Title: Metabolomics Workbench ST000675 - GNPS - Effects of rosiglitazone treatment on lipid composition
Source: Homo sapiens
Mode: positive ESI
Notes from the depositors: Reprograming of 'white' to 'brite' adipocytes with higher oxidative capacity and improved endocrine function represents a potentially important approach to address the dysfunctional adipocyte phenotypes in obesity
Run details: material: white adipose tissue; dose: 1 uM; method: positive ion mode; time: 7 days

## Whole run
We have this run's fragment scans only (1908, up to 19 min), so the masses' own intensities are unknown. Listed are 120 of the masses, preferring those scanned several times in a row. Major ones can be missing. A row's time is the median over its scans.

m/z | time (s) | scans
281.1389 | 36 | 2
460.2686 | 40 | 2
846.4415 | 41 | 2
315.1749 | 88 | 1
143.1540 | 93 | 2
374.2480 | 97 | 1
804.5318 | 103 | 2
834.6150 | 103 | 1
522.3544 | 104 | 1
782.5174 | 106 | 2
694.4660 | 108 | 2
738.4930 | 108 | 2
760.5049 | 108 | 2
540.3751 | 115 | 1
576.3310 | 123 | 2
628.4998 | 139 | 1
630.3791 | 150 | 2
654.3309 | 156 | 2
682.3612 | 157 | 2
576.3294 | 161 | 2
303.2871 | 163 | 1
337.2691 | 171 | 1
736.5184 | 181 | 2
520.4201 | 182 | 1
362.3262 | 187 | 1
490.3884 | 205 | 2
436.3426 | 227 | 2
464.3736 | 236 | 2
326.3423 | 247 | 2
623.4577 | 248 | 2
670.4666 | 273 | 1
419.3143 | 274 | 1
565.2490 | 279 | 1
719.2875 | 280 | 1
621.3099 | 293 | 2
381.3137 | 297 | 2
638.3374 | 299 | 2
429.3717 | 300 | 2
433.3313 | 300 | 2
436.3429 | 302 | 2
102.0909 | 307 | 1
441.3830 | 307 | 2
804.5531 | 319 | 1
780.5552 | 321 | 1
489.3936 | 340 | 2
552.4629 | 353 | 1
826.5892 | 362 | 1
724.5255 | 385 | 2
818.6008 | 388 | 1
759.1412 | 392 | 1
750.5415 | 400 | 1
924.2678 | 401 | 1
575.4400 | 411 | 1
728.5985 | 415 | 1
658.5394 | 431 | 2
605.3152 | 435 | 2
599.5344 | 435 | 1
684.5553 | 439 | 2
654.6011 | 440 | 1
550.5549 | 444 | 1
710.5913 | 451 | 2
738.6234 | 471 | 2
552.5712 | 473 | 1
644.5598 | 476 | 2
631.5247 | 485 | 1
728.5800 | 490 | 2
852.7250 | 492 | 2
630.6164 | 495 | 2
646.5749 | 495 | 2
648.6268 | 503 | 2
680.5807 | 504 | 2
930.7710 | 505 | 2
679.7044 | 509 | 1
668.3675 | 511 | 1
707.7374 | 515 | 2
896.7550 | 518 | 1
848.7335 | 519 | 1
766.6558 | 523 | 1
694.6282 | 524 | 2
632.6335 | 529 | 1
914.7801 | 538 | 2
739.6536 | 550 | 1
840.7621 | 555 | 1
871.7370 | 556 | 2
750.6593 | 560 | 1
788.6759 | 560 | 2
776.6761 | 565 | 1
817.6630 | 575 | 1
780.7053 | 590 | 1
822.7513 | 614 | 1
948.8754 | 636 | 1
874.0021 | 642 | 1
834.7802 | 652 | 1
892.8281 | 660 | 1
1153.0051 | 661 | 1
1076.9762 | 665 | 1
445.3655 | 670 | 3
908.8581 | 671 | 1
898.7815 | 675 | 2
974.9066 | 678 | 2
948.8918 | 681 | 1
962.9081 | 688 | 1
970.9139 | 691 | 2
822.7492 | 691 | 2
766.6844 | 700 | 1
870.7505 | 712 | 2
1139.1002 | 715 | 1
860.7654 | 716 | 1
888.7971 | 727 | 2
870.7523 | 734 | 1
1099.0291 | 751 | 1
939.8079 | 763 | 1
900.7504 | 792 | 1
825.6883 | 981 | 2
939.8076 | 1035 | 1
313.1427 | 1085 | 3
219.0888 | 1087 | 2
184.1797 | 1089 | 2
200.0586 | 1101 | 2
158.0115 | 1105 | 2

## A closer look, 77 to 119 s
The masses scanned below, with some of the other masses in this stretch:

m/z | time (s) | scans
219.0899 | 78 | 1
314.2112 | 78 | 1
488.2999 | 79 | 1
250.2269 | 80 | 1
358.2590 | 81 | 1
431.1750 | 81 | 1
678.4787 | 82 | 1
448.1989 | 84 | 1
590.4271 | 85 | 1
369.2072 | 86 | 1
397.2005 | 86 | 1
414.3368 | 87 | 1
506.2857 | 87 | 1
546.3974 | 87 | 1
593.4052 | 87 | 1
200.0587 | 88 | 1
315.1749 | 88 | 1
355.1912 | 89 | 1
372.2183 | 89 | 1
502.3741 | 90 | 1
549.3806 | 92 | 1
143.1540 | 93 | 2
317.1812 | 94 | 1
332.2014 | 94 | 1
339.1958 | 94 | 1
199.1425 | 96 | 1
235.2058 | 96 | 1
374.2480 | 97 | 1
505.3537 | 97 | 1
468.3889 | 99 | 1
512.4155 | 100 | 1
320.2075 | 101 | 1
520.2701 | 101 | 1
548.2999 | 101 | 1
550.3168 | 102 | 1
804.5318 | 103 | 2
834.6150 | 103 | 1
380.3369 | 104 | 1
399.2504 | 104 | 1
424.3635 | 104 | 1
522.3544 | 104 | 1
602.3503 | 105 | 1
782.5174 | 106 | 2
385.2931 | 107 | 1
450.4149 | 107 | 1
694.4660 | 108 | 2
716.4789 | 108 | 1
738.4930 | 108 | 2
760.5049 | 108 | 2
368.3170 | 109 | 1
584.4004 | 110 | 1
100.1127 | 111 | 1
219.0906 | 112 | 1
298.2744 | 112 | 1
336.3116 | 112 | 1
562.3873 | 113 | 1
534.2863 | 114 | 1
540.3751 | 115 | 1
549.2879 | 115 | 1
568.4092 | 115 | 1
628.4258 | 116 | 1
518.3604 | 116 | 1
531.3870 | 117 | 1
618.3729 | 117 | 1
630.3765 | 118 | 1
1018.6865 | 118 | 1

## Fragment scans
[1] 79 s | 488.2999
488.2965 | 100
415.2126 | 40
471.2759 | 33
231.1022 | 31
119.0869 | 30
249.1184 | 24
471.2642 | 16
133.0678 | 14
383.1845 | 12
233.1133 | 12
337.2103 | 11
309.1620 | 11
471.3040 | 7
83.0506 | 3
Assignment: Neutral losses: NH3 to 471.2759. Small ions: 83.0506 C5H7O+.

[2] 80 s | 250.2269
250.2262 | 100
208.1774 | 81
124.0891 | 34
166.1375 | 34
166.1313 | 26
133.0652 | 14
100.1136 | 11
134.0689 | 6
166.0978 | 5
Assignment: Tentative composition C15H28N3+. This scan alone may not settle the call. Much of the strong signal is not assigned to this ion.

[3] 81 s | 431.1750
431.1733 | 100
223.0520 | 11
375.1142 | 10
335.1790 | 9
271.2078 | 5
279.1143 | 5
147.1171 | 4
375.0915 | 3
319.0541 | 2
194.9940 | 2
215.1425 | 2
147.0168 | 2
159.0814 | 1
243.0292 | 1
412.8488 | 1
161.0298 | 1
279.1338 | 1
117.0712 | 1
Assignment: Neutral losses: C4H8 to 375.1142. Small ions: 147.1171 C11H15+, 117.0712 C9H9+.

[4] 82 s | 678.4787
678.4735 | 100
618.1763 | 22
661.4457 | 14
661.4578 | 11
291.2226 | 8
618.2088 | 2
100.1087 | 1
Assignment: Tentative composition C35H68NO11+. This scan alone may not settle the call.

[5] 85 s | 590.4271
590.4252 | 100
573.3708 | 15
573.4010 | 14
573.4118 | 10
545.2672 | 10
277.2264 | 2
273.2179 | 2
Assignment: Ion formula C31H60NO9+; adduct and structure open. This scan alone may not settle the call.

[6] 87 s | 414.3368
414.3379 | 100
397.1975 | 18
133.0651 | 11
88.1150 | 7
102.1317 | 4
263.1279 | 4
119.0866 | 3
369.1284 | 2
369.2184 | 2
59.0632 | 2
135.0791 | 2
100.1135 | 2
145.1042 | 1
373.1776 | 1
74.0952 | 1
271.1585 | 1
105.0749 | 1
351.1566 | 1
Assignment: Small ions: 119.0866 C9H11+, 100.1135 C6H14N+, 74.0952 C4H12N+.

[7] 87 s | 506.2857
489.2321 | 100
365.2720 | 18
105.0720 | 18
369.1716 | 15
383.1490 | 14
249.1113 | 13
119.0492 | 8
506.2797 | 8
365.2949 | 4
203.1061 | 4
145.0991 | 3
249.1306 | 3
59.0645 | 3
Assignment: Tentative composition C24H45NO8P+. Much of the strong signal is not assigned to this ion.

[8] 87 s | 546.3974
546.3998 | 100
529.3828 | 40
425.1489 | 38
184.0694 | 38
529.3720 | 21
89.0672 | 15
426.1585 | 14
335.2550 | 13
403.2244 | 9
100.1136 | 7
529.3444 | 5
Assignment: Neutral losses: NH3 to 529.3720. Small ions: 100.1136 C6H14N+.

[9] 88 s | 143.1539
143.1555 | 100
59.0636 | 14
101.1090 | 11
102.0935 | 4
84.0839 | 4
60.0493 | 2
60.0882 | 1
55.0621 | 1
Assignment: Tentative composition C8H19N2+. This spectrum alone may not be enough to confirm it.

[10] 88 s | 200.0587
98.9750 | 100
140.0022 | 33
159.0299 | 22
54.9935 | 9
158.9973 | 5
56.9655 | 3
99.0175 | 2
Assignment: Likely calcium adduct ion: CaC7H14NO3+. Estimated probability 0.58.

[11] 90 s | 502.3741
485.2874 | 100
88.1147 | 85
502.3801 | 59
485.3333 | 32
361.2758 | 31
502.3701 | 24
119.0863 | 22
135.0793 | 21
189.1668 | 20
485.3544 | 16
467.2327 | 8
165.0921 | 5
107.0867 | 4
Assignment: Tentative composition C27H52NO7+. This scan alone may not settle the call.

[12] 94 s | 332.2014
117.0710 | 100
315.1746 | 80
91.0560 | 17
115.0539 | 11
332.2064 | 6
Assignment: Tentative composition C23H26NO+. Estimated probability 0.88.
Peak formulas, by exact mass: 115.0539 C9H7+; 117.0710 C9H9+; 315.1746 C23H23O+ loss of NH3

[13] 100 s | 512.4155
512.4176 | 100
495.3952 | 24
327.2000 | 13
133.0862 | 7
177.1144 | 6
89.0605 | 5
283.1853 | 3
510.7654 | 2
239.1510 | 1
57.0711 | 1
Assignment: Ion formula C26H58NO8+; adduct and structure open. Estimated probability 0.99.
Peak formulas, by exact mass: 89.0605 C4H9O2+; 133.0862 C6H13O3+; 327.2000 C14H31O8+; 512.4176 C26H58NO8+ (precursor)

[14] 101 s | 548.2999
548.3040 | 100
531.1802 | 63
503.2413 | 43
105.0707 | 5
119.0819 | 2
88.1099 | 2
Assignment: Neutral losses: C2H7N to 503.2413. Small ions: 105.0707 C8H9+.

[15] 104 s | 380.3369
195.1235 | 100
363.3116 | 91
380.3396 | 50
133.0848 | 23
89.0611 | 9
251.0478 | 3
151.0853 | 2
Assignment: [M+NH4]+ of C20H42O5; probably 3,6,9,12-Tetraoxatetracosan-1-ol, CCCCCCCCCCCCOCCOCCOCCOCCO or a near isomer. Estimated probability 0.79. Class: Organooxygen compounds.
Peak formulas, by exact mass: 195.1235 C8H19O5+; 363.3116 C20H43O5+ loss of NH3; 380.3396 C20H46NO5+ (precursor)

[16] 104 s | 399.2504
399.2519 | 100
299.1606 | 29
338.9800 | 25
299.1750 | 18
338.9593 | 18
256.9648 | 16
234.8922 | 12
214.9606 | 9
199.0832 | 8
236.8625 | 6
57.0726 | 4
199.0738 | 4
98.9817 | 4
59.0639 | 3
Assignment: Tentatively Tri(butoxyethyl)phosphate, CCCCOCCOP(=O)(OCCOCCCC)OCCOCCCC or a related isomer (C18H39O7P, [M+H]+).

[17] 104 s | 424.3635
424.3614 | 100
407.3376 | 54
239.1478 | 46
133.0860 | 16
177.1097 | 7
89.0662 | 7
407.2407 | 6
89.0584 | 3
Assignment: [M+NH4]+ of C22H46O6; probably Laureth-5, CCCCCCCCCCCCOCCOCCOCCOCCOCCO or a near isomer. Estimated probability 0.77. Class: Organooxygen compounds.
Peak formulas, by exact mass: 239.1478 C10H23O6+; 407.3376 C22H47O6+ loss of NH3; 424.3614 C22H50NO6+ (precursor)

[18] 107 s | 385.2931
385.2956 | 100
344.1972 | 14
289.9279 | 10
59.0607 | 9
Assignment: Elutes with scan 15, and the two masses fit one molecule, C20H42O5, as [M+NH4]+ there and [M+Na]+ here. The ion is then C20H42NaO5+.

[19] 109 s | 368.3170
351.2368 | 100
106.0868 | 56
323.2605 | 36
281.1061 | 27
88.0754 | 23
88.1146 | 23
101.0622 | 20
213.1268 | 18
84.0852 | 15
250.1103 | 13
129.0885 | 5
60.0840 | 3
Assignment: Neutral losses: C2H7N to 323.2605. Small ions: 106.0868 C4H12NO2+, 88.0754 C4H10NO+.

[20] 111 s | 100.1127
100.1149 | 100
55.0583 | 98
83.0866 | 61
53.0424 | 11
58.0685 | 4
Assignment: Neutral losses: NH3 to 83.0866. Small ions: 83.0866 C6H11+.

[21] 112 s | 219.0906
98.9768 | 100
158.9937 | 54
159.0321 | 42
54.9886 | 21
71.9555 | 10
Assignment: Reads as metal adduct ion. Estimated probability 0.71.

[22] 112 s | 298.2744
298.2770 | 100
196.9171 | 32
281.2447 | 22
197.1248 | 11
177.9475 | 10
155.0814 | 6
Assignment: Ion formula C18H36NO2+; adduct and structure open. This scan alone may not settle the call.

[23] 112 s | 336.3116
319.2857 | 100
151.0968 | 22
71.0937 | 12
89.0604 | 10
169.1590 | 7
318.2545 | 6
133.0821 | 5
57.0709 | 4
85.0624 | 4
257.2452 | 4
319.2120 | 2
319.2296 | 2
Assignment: Tentatively Triethylene Glycol Monododecyl Ether, CCCCCCCCCCCCOCCOCCOCCO or a related isomer (C18H38O4, [M+NH4]+). Estimated probability 0.64. Class: Organooxygen compounds.
Peak formulas, by exact mass: 57.0709 C4H9+; 151.0968 C6H15O4+; 169.1590 C11H21O+; 319.2857 C18H39O4+ loss of NH3

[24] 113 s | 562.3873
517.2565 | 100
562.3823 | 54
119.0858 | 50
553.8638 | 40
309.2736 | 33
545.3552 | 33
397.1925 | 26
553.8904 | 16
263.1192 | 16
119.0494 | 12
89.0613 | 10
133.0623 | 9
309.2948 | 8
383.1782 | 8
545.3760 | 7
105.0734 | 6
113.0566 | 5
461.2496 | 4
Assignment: Small ions: 119.0858 C9H11+, 89.0613 C4H9O2+.

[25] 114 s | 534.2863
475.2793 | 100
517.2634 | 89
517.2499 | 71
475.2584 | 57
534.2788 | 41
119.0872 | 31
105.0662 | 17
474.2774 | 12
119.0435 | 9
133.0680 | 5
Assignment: Neutral losses: NH3 to 517.2634.

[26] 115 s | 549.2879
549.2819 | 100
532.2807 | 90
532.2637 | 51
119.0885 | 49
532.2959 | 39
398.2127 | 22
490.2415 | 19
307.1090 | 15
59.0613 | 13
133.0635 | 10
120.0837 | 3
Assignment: Neutral losses: NH3 to 532.2637. Small ions: 59.0613 C2H7N2+.

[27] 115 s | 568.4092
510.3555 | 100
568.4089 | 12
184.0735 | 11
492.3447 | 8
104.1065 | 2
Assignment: Formula candidates: C34H54N3O4+ 0.08.

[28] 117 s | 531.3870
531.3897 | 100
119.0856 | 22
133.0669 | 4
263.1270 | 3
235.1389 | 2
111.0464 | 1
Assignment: Likely formula C27H56O8 ([M+Na]+, ion C27H56NaO8+). Estimated probability 0.86. Class: Organooxygen compounds. This ion alone may not settle the call.
Peak formulas, by exact mass: 119.0856 C9H11+; 531.3897 C27H56NaO8+ (precursor)

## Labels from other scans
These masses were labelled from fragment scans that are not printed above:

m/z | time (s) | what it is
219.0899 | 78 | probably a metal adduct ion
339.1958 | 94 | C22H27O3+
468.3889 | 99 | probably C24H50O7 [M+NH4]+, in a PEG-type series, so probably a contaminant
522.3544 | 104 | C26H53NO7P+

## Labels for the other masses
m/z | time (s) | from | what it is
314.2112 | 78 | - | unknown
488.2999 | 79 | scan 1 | unknown
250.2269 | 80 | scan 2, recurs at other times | tentatively C15H28N3+ (the spectrum may be mixed) (perhaps background, or a peak's tail)
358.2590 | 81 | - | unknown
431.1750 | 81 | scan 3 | unknown
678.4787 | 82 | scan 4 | tentatively C35H68NO11+
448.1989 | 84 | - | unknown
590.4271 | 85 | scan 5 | probably C31H60NO9+
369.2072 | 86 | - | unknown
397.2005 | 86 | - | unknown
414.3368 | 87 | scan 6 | unknown
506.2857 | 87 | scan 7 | tentatively C24H45NO8P+ (the spectrum may be mixed)
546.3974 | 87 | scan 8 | unknown
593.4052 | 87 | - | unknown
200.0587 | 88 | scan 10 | probably a calcium adduct ion
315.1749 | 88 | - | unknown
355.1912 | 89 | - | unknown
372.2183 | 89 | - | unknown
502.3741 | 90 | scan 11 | tentatively C27H52NO7+
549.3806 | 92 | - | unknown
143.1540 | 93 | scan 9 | tentatively C8H19N2+
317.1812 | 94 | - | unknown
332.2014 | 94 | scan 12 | tentatively C23H26NO+
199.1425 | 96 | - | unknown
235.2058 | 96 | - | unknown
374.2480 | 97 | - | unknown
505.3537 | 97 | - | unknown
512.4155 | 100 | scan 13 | C26H58NO8+, in a PEG-type series, so probably a contaminant
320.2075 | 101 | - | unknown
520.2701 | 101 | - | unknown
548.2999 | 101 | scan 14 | unknown
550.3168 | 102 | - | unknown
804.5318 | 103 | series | probably a PEG-type polymer or detergent, in a series with steps of C2H4O
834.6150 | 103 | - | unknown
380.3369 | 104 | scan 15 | likely 3,6,9,12-Tetraoxatetracosan-1-ol or an isomer, C20H42O5 [M+NH4]+, usually a lab contaminant
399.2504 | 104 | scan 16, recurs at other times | tentatively Tri(butoxyethyl)phosphate or an isomer, C18H39O7P [M+H]+, usually a lab contaminant (perhaps background, or a peak's tail)
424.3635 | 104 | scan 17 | likely Laureth-5 or an isomer, C22H46O6 [M+NH4]+, usually a lab contaminant
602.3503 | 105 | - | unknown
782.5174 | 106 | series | probably a PEG-type polymer or detergent, in a series with steps of C2H4O
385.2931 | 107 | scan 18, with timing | probably [M+Na]+ of the molecule that gives 380.3369 (likely 3,6,9,12-Tetraoxatetracosan-1-ol or an isomer), usually a lab contaminant
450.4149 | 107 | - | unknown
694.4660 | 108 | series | probably a PEG-type polymer or detergent, in a series with steps of C2H4O
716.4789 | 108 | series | probably a PEG-type polymer or detergent, in a series with steps of C2H4O
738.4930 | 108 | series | probably a PEG-type polymer or detergent, in a series with steps of C2H4O
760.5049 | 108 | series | probably a PEG-type polymer or detergent, in a series with steps of C2H4O
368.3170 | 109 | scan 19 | unknown
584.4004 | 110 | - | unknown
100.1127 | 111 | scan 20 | unknown
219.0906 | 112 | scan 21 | probably a metal adduct ion
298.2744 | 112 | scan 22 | probably C18H36NO2+
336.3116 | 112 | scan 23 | tentatively Triethylene Glycol Monododecyl Ether or an isomer, C18H38O4 [M+NH4]+, usually a lab contaminant
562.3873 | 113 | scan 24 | unknown
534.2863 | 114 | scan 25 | unknown
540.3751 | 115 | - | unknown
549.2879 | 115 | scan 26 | unknown
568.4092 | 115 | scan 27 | unknown
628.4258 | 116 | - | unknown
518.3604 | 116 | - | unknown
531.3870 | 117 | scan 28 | probably C27H56O8 [M+Na]+
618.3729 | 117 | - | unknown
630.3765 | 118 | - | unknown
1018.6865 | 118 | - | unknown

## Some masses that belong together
- At 104 s, 2 masses probably come from one molecule, likely 3,6,9,12-Tetraoxatetracosan-1-ol or an isomer (C20H42O5), usually a lab contaminant: 380.3369 [M+NH4]+ and 385.2931 [M+Na]+.